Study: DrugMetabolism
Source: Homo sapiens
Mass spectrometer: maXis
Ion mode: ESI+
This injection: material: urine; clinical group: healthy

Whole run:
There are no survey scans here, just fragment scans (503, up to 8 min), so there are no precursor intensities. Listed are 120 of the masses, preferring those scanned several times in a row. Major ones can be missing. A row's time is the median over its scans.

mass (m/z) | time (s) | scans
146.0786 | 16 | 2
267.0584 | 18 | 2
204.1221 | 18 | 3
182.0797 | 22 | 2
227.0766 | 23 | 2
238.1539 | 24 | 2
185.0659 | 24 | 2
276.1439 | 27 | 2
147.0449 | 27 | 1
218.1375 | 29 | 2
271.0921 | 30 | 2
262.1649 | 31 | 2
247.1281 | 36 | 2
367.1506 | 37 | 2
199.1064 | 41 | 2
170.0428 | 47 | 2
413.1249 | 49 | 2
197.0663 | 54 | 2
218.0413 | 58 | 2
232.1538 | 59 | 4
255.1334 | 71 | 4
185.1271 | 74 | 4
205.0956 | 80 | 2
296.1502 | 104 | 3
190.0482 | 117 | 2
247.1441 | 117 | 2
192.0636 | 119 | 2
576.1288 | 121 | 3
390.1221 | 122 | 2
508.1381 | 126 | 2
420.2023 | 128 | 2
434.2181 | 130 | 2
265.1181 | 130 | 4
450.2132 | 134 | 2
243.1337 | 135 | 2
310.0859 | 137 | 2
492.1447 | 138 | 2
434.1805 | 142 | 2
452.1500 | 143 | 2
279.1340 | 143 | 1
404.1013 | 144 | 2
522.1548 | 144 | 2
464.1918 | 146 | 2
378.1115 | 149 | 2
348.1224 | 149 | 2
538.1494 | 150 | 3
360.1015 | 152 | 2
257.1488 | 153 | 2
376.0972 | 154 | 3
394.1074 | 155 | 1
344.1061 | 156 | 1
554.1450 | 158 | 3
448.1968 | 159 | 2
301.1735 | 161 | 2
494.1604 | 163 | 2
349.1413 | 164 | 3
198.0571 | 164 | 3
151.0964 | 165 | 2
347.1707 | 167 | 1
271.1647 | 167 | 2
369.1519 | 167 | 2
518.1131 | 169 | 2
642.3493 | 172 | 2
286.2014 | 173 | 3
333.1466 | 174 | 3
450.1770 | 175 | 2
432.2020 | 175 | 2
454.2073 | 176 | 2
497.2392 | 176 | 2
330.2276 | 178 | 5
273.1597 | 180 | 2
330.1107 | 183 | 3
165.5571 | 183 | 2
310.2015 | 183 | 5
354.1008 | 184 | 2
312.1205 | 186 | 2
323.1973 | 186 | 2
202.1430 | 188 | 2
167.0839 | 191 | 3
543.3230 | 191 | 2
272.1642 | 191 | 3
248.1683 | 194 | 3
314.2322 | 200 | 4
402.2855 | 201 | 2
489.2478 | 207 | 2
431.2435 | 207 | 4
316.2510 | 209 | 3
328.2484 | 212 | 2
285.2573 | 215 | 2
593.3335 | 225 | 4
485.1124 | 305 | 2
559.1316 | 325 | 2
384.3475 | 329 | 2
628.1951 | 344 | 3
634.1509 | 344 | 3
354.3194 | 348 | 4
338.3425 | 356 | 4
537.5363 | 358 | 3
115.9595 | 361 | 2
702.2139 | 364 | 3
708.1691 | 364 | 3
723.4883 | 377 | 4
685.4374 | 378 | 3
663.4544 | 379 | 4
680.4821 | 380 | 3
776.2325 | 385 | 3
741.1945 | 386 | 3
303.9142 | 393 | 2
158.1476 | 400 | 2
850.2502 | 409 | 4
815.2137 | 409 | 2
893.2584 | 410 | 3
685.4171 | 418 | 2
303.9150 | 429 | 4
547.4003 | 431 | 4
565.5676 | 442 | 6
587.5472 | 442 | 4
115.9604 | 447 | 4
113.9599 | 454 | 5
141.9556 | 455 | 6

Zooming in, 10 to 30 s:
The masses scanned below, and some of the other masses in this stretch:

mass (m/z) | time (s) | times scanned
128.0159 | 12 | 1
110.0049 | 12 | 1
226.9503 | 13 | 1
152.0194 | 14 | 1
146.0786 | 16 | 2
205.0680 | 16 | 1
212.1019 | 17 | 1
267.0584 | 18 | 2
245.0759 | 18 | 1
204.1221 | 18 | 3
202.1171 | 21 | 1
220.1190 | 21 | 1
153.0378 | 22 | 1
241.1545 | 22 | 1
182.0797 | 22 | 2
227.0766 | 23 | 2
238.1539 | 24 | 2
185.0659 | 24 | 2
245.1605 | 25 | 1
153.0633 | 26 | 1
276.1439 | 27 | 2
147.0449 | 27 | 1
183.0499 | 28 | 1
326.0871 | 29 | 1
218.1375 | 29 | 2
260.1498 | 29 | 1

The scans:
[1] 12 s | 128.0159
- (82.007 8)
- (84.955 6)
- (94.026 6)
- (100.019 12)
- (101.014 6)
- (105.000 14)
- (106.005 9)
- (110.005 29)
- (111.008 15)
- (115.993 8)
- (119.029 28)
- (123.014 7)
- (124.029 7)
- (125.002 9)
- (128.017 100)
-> Composition C5H6NOS+; not identified further. This scan alone may not settle the call.

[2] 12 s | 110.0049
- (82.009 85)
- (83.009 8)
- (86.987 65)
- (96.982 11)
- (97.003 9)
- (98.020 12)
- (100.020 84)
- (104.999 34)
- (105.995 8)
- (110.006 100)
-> Ion formula probably C5H4NS+. Another ion of the same compound would help confirm this.

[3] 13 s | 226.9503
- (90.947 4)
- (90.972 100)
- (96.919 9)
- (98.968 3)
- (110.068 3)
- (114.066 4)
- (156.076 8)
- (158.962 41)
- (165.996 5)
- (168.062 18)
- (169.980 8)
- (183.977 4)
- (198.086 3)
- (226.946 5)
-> Likely salt cluster ion. This scan alone may not settle the call.

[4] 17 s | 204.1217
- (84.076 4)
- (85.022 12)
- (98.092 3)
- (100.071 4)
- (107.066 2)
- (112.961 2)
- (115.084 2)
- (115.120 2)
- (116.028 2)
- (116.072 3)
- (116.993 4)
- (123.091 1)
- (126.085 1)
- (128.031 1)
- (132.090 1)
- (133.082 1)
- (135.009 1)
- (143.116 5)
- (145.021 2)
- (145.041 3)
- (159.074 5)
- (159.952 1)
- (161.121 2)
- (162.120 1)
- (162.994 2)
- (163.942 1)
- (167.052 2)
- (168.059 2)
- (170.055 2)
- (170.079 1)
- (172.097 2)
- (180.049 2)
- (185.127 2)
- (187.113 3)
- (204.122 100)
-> Composition C9H18NO4+; not identified further. This scan alone may not settle the call.

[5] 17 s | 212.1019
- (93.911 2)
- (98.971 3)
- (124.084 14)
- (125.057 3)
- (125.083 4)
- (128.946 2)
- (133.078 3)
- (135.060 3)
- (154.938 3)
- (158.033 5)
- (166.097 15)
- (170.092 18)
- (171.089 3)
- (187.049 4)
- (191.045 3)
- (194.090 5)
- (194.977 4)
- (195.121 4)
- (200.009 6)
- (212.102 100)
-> Composition C9H14N3O3+; not identified further. This scan alone may not settle the call.

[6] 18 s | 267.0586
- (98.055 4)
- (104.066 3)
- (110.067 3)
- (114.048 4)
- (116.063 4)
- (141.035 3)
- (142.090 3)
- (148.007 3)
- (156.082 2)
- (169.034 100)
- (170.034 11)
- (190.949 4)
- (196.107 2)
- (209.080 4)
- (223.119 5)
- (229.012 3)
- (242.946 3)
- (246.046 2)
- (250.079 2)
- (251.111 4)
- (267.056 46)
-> [M+Na]+ of C9H12N2O6, probably Pseudouridine, O=c1[nH]cc(C2OC(CO)C(O)C2O)c(=O)[nH]1. Another ion of the same compound would help confirm this.

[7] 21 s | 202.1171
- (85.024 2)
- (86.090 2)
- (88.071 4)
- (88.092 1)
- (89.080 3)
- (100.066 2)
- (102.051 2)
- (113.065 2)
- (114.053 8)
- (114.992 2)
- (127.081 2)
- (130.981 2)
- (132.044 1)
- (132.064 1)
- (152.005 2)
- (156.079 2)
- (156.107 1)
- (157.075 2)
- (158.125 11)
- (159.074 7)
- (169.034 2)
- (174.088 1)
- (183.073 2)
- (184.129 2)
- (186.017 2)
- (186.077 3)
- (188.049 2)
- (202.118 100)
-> Neutral losses: CO2 to 158.125. Fragments with one fitting formula: 132.064 C5H10NO3+.

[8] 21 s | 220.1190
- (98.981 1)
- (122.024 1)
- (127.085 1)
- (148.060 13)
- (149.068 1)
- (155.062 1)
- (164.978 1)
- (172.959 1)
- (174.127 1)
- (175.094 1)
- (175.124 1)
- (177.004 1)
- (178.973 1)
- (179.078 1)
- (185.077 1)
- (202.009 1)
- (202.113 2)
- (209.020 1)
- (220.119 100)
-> [M+H]+ of C10H13N5O, probably Zeatin, CC(=CCNc1nc[nH]c2ncnc1-2)CO. Likely class: Imidazopyrimidines. This scan alone may not settle the call.
Possible structures for C10H13N5O [M+H]+ (probability): Zeatin, CC(=CCNc1nc[nH]c2ncnc1-2)CO, p=0.84 | not listed, p=0.16
Assigned peaks: m/z 148.060 C6H6N5+ (loss of C4H8O) | m/z 220.119 C10H14N5O+ precursor

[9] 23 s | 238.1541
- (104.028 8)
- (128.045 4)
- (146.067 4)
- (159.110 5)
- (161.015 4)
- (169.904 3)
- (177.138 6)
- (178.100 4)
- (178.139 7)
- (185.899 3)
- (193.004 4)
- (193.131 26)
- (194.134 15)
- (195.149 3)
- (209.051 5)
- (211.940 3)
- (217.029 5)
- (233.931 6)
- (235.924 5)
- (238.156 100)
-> Neutral losses: HNCO to 195.149, CH3NO to 193.131.

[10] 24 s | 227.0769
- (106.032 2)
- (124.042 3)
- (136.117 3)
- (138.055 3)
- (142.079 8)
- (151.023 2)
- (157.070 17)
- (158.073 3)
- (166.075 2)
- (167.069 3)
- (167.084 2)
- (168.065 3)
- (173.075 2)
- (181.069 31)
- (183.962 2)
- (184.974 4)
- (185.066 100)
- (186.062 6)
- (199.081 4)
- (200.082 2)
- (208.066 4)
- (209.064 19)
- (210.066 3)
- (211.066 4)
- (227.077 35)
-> [M+H]+ of C8H10N4O4, probably 5-Acetylamino-6-formylamino-3-methyluracil, CC(=O)Nc1c(NC=O)[nH]c(=O)n(C)c1=O. Likely class: Organonitrogen compounds.
Possible structures for C8H10N4O4 [M+H]+ (probability): 5-Acetylamino-6-formylamino-3-methyluracil, CC(=O)Nc1c(NC=O)[nH]c(=O)n(C)c1=O, p=0.77 | not listed, p=0.23
Assigned peaks: m/z 157.070 C5H9N4O2+ (loss of C3H2O2) | m/z 181.069 C7H9N4O2+ (loss of CH2O2) | m/z 185.066 C6H9N4O3+ (loss of C2H2O) | m/z 209.064 C8H9N4O3+ (loss of H2O) | m/z 227.077 C8H11N4O4+ precursor

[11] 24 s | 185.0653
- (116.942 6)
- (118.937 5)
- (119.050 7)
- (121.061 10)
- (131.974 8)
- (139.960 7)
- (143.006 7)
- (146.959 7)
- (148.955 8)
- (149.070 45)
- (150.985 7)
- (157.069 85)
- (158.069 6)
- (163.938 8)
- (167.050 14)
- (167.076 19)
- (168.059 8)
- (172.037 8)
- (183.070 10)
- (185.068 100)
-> Composition C6H9N4O3+; not identified further. This scan alone may not settle the call.

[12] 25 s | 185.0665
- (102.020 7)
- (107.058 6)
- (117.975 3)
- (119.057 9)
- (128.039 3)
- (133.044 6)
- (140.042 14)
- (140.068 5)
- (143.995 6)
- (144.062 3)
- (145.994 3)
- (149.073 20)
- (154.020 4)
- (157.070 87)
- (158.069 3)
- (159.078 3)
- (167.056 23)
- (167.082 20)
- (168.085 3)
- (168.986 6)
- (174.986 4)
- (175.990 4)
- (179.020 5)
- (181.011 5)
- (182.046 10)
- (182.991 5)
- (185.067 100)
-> Likely formula C6H8N4O3 ([M+H]+, ion C6H9N4O3+). This scan alone may not settle the call.
Possible structures for C6H8N4O3 [M+H]+ (probability): N-(6-amino-3-methyl-2,4-dioxo-1H-pyrimidin-5-yl)formamide, Cn1c(=O)[nH]c(N)c(NC=O)c1=O, p=0.15 | 2-hydroxy-1-methyl-2,3,7,9-tetrahydropurine-6,8-dione, CN1C(=O)c2[nH]c(=O)[nH]c2NC1O, p=0.10 | Cn1c(=O)[nH]c(NC=O)c(N)c1=O (in silico), p=0.04 | not listed, p=0.71
Assigned peaks: m/z 157.070 C5H9N4O2+ (loss of CO) | m/z 167.056 C6H7N4O2+ (loss of H2O) | m/z 185.067 C6H9N4O3+ precursor

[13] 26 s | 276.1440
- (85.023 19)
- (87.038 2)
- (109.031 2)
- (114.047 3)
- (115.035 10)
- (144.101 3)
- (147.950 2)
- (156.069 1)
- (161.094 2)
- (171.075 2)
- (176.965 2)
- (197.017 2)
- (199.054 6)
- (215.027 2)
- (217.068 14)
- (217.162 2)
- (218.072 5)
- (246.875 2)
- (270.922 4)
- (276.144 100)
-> Ion formula probably C12H22NO6+.

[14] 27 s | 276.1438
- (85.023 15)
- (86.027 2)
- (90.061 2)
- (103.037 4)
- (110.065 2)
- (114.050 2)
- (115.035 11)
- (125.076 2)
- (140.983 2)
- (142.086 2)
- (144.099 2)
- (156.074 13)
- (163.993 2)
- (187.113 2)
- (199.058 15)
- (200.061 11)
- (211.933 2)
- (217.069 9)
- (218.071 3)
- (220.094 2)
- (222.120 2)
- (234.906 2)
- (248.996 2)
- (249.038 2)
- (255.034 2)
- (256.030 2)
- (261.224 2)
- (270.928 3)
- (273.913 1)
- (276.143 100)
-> Ion formula probably C12H22NO6+. This scan alone may not settle the call.

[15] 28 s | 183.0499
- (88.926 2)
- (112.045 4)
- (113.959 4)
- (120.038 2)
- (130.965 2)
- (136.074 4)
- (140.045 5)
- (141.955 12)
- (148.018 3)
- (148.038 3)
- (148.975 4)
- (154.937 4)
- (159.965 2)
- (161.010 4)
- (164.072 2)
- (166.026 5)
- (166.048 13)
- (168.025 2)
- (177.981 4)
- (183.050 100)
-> Composition C6H7N4O3+; not identified further. This scan alone may not settle the call.

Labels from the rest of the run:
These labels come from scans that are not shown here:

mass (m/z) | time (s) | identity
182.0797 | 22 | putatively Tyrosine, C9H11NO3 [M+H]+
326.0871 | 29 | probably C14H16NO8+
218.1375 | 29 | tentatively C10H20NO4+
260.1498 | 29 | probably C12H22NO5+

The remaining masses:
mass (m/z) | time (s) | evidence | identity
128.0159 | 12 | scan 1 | probably C5H6NOS+
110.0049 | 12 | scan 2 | tentatively C5H4NS+
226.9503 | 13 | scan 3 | probably a salt cluster ion
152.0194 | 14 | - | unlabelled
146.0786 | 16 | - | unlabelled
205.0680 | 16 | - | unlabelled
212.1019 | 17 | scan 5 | probably C9H14N3O3+
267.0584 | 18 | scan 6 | likely Pseudouridine, C9H12N2O6 [M+Na]+
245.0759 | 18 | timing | probably [M+H]+ of the molecule that gives 267.0584 (likely Pseudouridine)
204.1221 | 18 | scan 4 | probably C9H18NO4+
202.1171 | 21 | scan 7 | unlabelled
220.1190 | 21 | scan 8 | likely Zeatin, C10H13N5O [M+H]+
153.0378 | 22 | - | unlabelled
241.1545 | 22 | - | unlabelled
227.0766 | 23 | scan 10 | likely 5-Acetylamino-6-formylamino-3-methyluracil, C8H10N4O4 [M+H]+
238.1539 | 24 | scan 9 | unlabelled
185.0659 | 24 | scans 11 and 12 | probably C6H8N4O3 [M+H]+
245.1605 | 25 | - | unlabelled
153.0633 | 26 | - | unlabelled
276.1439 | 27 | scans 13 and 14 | tentatively C12H22NO6+
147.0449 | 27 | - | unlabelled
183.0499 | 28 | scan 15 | probably C6H7N4O3+

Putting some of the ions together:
- At 18 s, 2 masses probably come from one molecule, likely Pseudouridine (C9H12N2O6): 267.0584 [M+Na]+ and 245.0759 [M+H]+.